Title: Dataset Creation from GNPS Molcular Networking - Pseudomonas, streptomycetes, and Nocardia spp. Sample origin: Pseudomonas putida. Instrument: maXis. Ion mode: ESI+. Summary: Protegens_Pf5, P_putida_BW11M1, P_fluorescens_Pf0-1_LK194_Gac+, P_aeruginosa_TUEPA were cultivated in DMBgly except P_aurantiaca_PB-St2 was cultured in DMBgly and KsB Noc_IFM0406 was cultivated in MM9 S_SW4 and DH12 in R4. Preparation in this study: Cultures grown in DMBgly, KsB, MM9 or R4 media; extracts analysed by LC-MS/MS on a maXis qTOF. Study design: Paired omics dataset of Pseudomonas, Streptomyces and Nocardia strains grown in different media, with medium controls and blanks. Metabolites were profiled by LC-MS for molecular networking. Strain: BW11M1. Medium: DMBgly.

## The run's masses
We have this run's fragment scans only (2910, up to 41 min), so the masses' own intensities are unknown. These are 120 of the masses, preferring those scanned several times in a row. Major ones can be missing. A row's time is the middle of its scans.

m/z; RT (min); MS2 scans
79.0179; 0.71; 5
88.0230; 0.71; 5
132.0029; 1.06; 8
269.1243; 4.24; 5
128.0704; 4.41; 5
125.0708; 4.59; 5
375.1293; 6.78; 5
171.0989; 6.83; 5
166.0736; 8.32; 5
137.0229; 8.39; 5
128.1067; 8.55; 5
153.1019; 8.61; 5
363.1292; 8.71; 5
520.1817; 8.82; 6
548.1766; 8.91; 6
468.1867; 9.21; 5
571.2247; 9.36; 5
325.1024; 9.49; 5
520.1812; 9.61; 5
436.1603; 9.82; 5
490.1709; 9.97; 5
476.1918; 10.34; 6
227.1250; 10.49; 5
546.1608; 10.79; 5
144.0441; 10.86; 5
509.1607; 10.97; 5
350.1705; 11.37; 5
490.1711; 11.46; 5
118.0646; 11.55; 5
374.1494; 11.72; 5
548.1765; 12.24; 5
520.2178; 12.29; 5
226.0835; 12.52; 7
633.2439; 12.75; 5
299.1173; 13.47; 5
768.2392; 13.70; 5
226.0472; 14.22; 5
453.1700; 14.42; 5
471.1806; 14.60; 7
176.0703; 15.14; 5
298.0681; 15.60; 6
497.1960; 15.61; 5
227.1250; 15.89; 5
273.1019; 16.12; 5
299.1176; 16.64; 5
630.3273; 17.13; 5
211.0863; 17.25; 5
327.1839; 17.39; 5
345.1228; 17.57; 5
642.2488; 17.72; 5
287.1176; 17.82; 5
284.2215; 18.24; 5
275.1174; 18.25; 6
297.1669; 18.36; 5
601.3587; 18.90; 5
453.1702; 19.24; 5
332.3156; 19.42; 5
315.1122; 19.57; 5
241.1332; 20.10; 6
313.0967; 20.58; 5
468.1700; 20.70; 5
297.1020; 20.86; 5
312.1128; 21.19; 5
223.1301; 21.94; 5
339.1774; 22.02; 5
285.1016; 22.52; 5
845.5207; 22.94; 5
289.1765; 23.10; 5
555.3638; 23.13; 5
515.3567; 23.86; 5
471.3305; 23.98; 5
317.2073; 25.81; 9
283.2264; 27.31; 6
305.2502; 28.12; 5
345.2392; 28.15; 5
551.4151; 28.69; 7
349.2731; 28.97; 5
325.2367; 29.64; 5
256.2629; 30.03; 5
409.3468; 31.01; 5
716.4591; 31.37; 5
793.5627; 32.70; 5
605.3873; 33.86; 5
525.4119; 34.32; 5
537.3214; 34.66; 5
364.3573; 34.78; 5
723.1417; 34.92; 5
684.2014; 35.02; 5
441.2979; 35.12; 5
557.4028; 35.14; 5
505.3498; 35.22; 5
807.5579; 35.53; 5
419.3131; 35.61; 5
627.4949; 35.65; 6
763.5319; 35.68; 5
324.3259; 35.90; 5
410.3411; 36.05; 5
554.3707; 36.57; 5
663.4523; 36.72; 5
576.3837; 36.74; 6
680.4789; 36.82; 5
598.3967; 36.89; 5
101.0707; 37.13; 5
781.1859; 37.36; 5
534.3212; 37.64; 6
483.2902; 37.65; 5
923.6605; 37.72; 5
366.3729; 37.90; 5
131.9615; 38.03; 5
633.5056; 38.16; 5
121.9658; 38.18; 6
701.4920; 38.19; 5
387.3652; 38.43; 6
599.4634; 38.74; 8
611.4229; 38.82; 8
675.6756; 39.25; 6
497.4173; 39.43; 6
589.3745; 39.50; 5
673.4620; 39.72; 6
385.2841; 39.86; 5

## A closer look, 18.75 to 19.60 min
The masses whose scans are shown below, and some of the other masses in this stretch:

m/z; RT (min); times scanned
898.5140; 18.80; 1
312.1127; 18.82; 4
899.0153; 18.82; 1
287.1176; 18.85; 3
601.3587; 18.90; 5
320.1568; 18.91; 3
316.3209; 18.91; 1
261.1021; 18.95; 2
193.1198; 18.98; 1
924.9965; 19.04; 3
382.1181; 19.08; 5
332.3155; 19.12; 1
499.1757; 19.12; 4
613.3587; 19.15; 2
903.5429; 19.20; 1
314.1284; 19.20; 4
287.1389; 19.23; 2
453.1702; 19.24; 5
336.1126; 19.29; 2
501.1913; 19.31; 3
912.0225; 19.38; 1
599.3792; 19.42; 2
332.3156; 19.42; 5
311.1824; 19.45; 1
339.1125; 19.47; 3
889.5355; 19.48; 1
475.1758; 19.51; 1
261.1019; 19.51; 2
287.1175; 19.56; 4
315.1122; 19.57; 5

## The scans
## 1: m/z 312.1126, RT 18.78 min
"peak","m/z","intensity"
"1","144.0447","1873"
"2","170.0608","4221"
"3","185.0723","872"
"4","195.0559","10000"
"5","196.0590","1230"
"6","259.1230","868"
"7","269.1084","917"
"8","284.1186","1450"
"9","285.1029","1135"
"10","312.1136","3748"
Ion C20H14N3O+, likely [M+H]+ of C20H13N3O; structure open. Estimated probability 0.76.
Annotated peaks:
312.1136: C20H14N3O+ precursor
285.1029: C19H13N2O+ (loss of HCN)
284.1186: C19H14N3+ (loss of CO)
269.1084: C19H13N2+ (loss of HNCO)
195.0559: C12H7N2O+ (loss of C8H7N)
170.0608: C11H8NO+ (loss of C9H6N2)
144.0447: C9H6NO+ (loss of C11H8N2)

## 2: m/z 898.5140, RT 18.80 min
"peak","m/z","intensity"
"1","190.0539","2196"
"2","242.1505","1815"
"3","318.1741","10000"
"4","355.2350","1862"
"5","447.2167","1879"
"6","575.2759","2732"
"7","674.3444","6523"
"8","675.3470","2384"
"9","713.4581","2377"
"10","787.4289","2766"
Unassigned.

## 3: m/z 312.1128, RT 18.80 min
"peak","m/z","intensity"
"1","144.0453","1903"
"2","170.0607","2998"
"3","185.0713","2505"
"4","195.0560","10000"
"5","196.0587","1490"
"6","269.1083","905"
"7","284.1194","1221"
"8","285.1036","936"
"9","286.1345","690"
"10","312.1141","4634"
Ion C20H14N3O+, likely [M+H]+ of C20H13N3O; structure open. Estimated probability 0.77.
Annotated peaks:
312.1141: C20H14N3O+ precursor
285.1036: C19H13N2O+ (loss of HCN)
284.1194: C19H14N3+ (loss of CO)
269.1083: C19H13N2+ (loss of HNCO)
195.0560: C12H7N2O+ (loss of C8H7N)
185.0713: C11H9N2O+ (loss of C9H5N)
170.0607: C11H8NO+ (loss of C9H6N2)
144.0453: C9H6NO+ (loss of C11H8N2)

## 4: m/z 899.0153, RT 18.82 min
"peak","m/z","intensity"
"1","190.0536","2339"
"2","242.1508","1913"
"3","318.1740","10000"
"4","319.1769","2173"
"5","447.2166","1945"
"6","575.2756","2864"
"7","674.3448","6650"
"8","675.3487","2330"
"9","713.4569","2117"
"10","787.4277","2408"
Unassigned.

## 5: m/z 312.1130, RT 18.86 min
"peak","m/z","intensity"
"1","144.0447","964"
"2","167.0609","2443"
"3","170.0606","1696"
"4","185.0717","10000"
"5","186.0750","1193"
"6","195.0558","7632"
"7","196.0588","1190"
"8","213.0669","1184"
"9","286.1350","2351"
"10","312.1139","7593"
Ion C20H14N3O+, likely [M+H]+ of C20H13N3O; structure open. Estimated probability 0.75.
Annotated peaks:
312.1139: C20H14N3O+ precursor
195.0558: C12H7N2O+ (loss of C8H7N)
185.0717: C11H9N2O+ (loss of C9H5N)
170.0606: C11H8NO+ (loss of C9H6N2)
167.0609: C11H7N2+ (loss of C9H7NO)
144.0447: C9H6NO+ (loss of C11H8N2)

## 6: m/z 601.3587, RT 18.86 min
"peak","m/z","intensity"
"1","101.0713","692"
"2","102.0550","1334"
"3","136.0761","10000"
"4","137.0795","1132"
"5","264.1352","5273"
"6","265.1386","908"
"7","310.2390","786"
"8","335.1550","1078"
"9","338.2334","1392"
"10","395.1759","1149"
Ion formula probably C32H49N4O7+. Estimated probability 0.65.
Annotated peaks:
338.2334: C19H32NO4+
310.2390: C18H32NO3+
264.1352: C13H18N3O3+
136.0761: C8H10NO+
102.0550: C4H8NO2+
101.0713: C4H9N2O+

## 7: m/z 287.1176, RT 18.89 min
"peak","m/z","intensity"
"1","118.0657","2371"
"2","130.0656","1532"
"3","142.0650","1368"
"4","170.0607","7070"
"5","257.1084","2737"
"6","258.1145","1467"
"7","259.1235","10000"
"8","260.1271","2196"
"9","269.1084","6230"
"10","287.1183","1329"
Ion C19H15N2O+, likely [M+H]+ of C19H14N2O; structure open. Estimated probability 0.93.
Annotated peaks:
287.1183: C19H15N2O+ precursor
269.1084: C19H13N2+ (loss of H2O)
259.1235: C18H15N2+ (loss of CO)
257.1084: C18H13N2+ (loss of CH2O)
170.0607: C11H8NO+ (loss of C8H7N)
142.0650: C10H8N+ (loss of C9H7NO)
130.0656: C9H8N+ (loss of C10H7NO)
118.0657: C8H8N+ (loss of C11H7NO)

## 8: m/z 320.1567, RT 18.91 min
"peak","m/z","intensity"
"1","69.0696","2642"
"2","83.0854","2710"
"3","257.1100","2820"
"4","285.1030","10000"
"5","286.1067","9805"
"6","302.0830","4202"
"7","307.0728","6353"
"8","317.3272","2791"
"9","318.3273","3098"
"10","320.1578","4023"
Small ions: 83.0854 C6H11+, 69.0696 C5H9+.

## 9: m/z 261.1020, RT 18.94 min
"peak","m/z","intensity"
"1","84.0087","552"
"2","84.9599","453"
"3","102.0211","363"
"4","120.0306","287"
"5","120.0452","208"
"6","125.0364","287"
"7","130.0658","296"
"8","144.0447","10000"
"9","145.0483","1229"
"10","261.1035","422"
Ion C17H13N2O+, likely [M+H]+ of C17H12N2O; structure open. Estimated probability 0.95.
Annotated peaks:
261.1035: C17H13N2O+ precursor
144.0447: C9H6NO+ (loss of C8H7N)

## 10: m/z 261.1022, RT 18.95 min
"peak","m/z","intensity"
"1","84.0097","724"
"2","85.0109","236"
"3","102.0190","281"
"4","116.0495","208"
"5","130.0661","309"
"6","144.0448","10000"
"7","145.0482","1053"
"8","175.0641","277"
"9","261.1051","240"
Ion C17H13N2O+, likely [M+H]+ of C17H12N2O; structure open. Estimated probability 0.96.
Annotated peaks:
261.1051: C17H13N2O+ precursor
144.0448: C9H6NO+ (loss of C8H7N)

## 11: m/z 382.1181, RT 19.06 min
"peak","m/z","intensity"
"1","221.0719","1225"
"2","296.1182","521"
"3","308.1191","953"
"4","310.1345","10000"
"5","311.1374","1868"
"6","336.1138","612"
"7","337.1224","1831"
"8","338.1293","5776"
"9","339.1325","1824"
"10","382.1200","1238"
Composition C23H16N3O3+; not identified further. Estimated probability 0.94.
Annotated peaks:
382.1200: C23H16N3O3+ precursor
338.1293: C22H16N3O+ (loss of CO2)
337.1224: C22H15N3O+•
336.1138: C22H14N3O+ (loss of CH2O2)
310.1345: C21H16N3+ (loss of C2O3)
308.1191: C21H14N3+ (loss of C2H2O3)
296.1182: C20H14N3+ (loss of C3H2O3)
221.0719: C14H9N2O+ (loss of C9H7NO2)

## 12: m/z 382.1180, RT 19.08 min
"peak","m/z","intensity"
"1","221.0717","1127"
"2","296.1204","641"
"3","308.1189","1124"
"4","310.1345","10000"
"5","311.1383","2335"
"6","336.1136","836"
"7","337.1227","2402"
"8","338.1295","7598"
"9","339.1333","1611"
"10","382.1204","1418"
Ion C23H16N3O3+, likely [M+H]+ of C23H15N3O3; structure open. Estimated probability 0.75.
Annotated peaks:
382.1204: C23H16N3O3+ precursor
338.1295: C22H16N3O+ (loss of CO2)
337.1227: C22H15N3O+•
336.1136: C22H14N3O+ (loss of CH2O2)
310.1345: C21H16N3+ (loss of C2O3)
308.1189: C21H14N3+ (loss of C2H2O3)
221.0717: C14H9N2O+ (loss of C9H7NO2)

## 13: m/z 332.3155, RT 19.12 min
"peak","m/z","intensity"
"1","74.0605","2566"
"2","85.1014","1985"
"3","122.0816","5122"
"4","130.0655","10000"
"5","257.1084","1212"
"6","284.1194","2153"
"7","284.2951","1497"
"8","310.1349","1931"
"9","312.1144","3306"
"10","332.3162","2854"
Ion formula probably C19H42NO3+.

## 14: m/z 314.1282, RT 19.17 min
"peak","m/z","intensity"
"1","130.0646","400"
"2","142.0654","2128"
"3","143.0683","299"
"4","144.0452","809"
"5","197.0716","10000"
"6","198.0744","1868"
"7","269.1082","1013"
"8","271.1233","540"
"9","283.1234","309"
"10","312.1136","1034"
Ion C20H16N3O+, likely [M+H]+ of C20H15N3O; structure open. Estimated probability 0.95. Class: Indoles and derivatives.
Annotated peaks:
271.1233: C19H15N2+ (loss of HNCO)
269.1082: C19H13N2+ (loss of CH3NO)
197.0716: C12H9N2O+ (loss of C8H7N)
144.0452: C9H6NO+ (loss of C11H10N2)
142.0654: C10H8N+ (loss of C10H8N2O)
130.0646: C9H8N+ (loss of C11H8N2O)
Ranked candidates for C20H15N3O [M+H]+:
11% 3,4-bis(1H-indol-3-yl)-1,2-dihydropyrrol-5-one, O=C1NCC(c2c[nH]c3ccccc23)=C1c1c[nH]c2ccccc12
6% 2,4-bis(1H-indol-3-yl)-1,2-dihydropyrrol-5-one, O=C1NC(c2c[nH]c3ccccc23)C=C1c1c[nH]c2ccccc12
4% O=C1NCC2=C1c1c([nH]c3ccccc13)C1Cc3ccccc3N21
79% other

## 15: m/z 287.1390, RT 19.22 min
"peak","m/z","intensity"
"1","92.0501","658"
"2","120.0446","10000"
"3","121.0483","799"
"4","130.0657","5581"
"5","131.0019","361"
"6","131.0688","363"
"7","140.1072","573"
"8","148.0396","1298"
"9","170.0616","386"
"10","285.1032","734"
Ion C16H19N2O3+, likely [M+H]+ of C16H18N2O3; structure open. Estimated probability 0.75.
Annotated peaks:
148.0396: C8H6NO2+ (loss of C8H13NO)
140.1072: C8H14NO+ (loss of C8H5NO2)
130.0657: C9H8N+ (loss of C7H11NO3)
120.0446: C7H6NO+ (loss of C9H13NO2)
92.0501: C6H6N+ (loss of C10H13NO3)

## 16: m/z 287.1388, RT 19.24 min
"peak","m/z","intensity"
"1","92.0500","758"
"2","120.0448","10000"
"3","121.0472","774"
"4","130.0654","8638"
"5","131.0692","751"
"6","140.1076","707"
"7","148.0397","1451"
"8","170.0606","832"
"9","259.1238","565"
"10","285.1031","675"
Ion C16H19N2O3+, likely [M+H]+ of C16H18N2O3; structure open. Estimated probability 0.75.
Annotated peaks:
170.0606: C11H8NO+ (loss of C5H11NO2)
148.0397: C8H6NO2+ (loss of C8H13NO)
140.1076: C8H14NO+ (loss of C8H5NO2)
130.0654: C9H8N+ (loss of C7H11NO3)
120.0448: C7H6NO+ (loss of C9H13NO2)
92.0500: C6H6N+ (loss of C10H13NO3)

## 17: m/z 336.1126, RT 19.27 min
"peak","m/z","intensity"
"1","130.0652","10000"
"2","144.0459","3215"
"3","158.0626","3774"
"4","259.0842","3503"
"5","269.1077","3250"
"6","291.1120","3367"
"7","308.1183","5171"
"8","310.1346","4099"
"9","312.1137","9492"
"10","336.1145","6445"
Losses from the precursor: CO to 308.1183. Small ions: 130.0652 C9H8N+.

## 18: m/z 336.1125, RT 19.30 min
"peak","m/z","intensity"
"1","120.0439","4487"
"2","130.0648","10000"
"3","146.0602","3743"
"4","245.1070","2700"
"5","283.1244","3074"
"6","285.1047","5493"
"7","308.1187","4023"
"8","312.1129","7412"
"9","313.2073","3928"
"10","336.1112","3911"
Losses from the precursor: CO to 308.1187. Small ions: 130.0648 C9H8N+.

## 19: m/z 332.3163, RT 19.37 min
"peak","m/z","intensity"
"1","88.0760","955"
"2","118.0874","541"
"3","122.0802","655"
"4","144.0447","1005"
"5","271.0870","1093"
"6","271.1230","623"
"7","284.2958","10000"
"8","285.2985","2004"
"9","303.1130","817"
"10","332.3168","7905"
Candidate ion formulas, none certain: C19H42NO3+, score 0.52. Top candidate: [M+H]+ of C19H41NO3. Assuming C19H42NO3+: assigned ions: 284.2958 C18H38NO+, 118.0874 C5H12NO2+, 88.0760 C4H10NO+.

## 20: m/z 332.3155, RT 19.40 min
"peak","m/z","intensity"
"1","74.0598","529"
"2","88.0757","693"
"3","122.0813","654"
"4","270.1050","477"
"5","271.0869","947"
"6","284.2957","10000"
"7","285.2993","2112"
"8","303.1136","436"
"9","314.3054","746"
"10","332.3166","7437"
Ion C19H42NO3+, likely [M+H]+ of C19H41NO3; structure open. Estimated probability 0.75.
Annotated peaks:
332.3166: C19H42NO3+ precursor
314.3054: C19H40NO2+ (loss of H2O)
284.2957: C18H38NO+ (loss of CH4O2)
122.0813: C4H12NO3+
88.0757: C4H10NO+
74.0598: C3H8NO+
Ranked candidates for C19H41NO3 [M+H]+:
20% CCCCCCCCCCCCCCC[N+]([O-])(CCO)CCO (in silico)
80% other

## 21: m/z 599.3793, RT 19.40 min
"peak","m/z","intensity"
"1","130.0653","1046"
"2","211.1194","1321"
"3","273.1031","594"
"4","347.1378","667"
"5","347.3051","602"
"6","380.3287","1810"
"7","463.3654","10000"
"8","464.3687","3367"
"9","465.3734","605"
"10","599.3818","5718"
Small ions: 130.0653 C9H8N+.

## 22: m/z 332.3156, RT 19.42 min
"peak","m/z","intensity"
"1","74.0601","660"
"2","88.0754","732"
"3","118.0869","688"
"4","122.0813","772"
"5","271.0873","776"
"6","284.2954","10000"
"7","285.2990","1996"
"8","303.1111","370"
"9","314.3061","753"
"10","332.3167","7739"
Ion C19H42NO3+, likely [M+H]+ of C19H41NO3; structure open. Estimated probability 0.76.
Annotated peaks:
332.3167: C19H42NO3+ precursor
314.3061: C19H40NO2+ (loss of H2O)
284.2954: C18H38NO+ (loss of CH4O2)
122.0813: C4H12NO3+
118.0869: C5H12NO2+
88.0754: C4H10NO+
74.0601: C3H8NO+
Ranked candidates for C19H41NO3 [M+H]+:
20% CCCCCCCCCCCCCCC[N+]([O-])(CCO)CCO (in silico)
80% other

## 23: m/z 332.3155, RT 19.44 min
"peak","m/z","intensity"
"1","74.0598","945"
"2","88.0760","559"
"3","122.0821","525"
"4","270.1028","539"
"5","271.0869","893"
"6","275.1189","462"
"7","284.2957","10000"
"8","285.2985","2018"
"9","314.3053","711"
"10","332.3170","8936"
Ion C19H42NO3+, likely [M+H]+ of C19H41NO3; structure open. Estimated probability 0.75.
Annotated peaks:
332.3170: C19H42NO3+ precursor
314.3053: C19H40NO2+ (loss of H2O)
284.2957: C18H38NO+ (loss of CH4O2)
122.0821: C4H12NO3+
88.0760: C4H10NO+
74.0598: C3H8NO+
Ranked candidates for C19H41NO3 [M+H]+:
20% CCCCCCCCCCCCCCC[N+]([O-])(CCO)CCO (in silico)
80% other

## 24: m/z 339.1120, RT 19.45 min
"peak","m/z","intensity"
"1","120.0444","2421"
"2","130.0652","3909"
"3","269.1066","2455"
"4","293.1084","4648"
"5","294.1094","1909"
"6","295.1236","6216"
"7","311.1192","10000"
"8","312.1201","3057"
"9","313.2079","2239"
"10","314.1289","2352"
Ion formula probably C22H15N2O2+. Estimated probability 0.57.
Annotated peaks:
311.1192: C21H15N2O+ (loss of CO)
295.1236: C21H15N2+ (loss of CO2)
293.1084: C21H13N2+ (loss of CH2O2)
130.0652: C9H8N+
120.0444: C7H6NO+

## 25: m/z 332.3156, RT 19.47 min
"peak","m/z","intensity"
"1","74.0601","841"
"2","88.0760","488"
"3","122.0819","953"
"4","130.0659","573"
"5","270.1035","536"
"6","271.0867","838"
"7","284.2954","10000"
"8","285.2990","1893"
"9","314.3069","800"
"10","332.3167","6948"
Ion C19H42NO3+, likely [M+H]+ of C19H41NO3; structure open. Estimated probability 0.74.
Annotated peaks:
332.3167: C19H42NO3+ precursor
314.3069: C19H40NO2+ (loss of H2O)
284.2954: C18H38NO+ (loss of CH4O2)
122.0819: C4H12NO3+
88.0760: C4H10NO+
74.0601: C3H8NO+
Ranked candidates for C19H41NO3 [M+H]+:
20% CCCCCCCCCCCCCCC[N+]([O-])(CCO)CCO (in silico)
80% other

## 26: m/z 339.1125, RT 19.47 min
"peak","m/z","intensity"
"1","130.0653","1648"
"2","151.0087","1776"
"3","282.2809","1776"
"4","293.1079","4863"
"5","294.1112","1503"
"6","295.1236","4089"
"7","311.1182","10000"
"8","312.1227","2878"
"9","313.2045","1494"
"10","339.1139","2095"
Losses from the precursor: CO to 311.1182, CO2 to 295.1236, CH2O2 to 293.1079. Candidate ion formulas, none certain: C22H15N2O2+, score 0.61. Top candidate: [M+H]+ of C22H14N2O2. Assuming C22H15N2O2+: peaks explained: 311.1182 C21H15N2O+, 295.1236 C21H15N2+, 293.1079 C21H13N2+, 130.0653 C9H8N+.

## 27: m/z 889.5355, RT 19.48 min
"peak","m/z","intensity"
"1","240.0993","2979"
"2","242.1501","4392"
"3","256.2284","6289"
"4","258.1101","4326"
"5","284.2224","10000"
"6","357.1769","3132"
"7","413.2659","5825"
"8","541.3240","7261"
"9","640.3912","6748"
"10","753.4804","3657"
Unknown.

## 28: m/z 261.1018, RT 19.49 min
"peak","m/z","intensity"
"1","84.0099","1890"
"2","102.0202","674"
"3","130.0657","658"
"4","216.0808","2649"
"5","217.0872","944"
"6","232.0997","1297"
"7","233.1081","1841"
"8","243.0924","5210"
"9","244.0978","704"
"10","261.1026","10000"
Ion C17H13N2O+, likely [M+H]+ of C17H12N2O; structure open. Estimated probability 0.94. Class: Indoles and derivatives.
Annotated peaks:
261.1026: C17H13N2O+ precursor
243.0924: C17H11N2+ (loss of H2O)
233.1081: C16H13N2+ (loss of CO)
232.0997: C16H12N2+•
216.0808: C16H10N+ (loss of CH3NO)
130.0657: C9H8N+ (loss of C8H5NO)

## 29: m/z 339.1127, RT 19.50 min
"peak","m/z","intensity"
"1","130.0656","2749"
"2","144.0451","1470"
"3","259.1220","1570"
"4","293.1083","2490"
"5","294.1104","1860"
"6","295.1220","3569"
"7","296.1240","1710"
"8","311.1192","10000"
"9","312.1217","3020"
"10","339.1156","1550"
Losses from the precursor: CO to 311.1192, CH2O2 to 293.1083. Small ions: 130.0656 C9H8N+.

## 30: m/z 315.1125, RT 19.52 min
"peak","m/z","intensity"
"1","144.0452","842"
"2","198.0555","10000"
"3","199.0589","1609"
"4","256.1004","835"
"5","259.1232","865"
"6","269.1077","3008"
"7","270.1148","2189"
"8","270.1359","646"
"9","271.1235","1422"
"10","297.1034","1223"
Composition C20H15N2O2+; not identified further. Estimated probability 1.00.
Annotated peaks:
297.1034: C20H13N2O+ (loss of H2O)
271.1235: C19H15N2+ (loss of CO2)
270.1148: C19H14N2+•
269.1077: C19H13N2+ (loss of CH2O2)
259.1232: C18H15N2+ (loss of C2O2)
198.0555: C12H8NO2+ (loss of C8H7N)
144.0452: C9H6NO+ (loss of C11H9NO)

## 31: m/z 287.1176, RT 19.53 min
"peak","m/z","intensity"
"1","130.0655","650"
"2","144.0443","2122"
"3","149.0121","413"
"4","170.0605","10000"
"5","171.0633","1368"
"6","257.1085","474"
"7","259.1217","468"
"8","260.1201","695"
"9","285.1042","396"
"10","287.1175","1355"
Ion C19H15N2O+, likely [M+H]+ of C19H14N2O; structure open. Estimated probability 0.96.
Annotated peaks:
287.1175: C19H15N2O+ precursor
257.1085: C18H13N2+ (loss of CH2O)
170.0605: C11H8NO+ (loss of C8H7N)
144.0443: C9H6NO+ (loss of C10H9N)
130.0655: C9H8N+ (loss of C10H7NO)
Ranked candidates for C19H14N2O [M+H]+:
10% 1,3-bis(1H-indol-3-yl)prop-2-en-1-one, O=C(C=Cc1c[nH]c2ccccc12)c1c[nH]c2ccccc12
4% O=CC=C(c1c[nH]c2ccccc12)c1c[nH]c2ccccc12 (in silico)
86% other

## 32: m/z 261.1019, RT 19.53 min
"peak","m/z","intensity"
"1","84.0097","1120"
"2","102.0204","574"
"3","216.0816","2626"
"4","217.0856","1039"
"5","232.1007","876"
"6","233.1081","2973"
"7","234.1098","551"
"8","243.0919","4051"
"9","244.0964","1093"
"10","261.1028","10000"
Ion C17H13N2O+, likely [M+H]+ of C17H12N2O; structure open. Estimated probability 0.94. Class: Indoles and derivatives.
Annotated peaks:
261.1028: C17H13N2O+ precursor
243.0919: C17H11N2+ (loss of H2O)
233.1081: C16H13N2+ (loss of CO)
232.1007: C16H12N2+•
216.0816: C16H10N+ (loss of CH3NO)

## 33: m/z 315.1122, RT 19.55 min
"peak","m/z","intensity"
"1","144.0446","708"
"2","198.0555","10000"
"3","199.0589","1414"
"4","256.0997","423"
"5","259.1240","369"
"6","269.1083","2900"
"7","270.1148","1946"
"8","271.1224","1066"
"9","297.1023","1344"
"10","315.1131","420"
Composition C20H15N2O2+; not identified further. Estimated probability 1.00.
Annotated peaks:
315.1131: C20H15N2O2+ precursor
297.1023: C20H13N2O+ (loss of H2O)
270.1148: C19H14N2+•
269.1083: C19H13N2+ (loss of CH2O2)
198.0555: C12H8NO2+ (loss of C8H7N)
144.0446: C9H6NO+ (loss of C11H9NO)

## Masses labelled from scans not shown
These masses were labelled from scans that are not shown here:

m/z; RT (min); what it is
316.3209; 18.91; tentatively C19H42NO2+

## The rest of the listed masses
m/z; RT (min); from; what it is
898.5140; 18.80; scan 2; unassigned
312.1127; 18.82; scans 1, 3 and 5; probably C20H13N3O [M+H]+
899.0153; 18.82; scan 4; unassigned
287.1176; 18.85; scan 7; probably C19H14N2O [M+H]+
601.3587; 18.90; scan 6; tentatively C32H49N4O7+
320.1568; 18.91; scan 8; unassigned
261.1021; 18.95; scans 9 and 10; probably C17H12N2O [M+H]+
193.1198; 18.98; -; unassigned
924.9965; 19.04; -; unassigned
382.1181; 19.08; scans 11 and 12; probably C23H15N3O3 [M+H]+
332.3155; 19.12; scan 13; tentatively C19H42NO3+
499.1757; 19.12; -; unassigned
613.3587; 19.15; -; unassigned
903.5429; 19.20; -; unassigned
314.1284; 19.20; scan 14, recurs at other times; probably C20H15N3O [M+H]+ (perhaps background, or a peak's tail)
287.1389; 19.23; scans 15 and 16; probably C16H18N2O3 [M+H]+
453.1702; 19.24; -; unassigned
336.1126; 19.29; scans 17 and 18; unassigned
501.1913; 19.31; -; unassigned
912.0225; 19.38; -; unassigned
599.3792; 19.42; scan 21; unassigned
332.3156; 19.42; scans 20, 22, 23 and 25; probably C19H41NO3 [M+H]+
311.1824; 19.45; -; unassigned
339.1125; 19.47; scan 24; tentatively C22H15N2O2+
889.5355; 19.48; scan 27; unassigned
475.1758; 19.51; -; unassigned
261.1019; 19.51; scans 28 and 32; probably C17H12N2O [M+H]+
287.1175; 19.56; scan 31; probably C19H14N2O [M+H]+
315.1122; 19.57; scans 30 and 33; C20H15N2O2+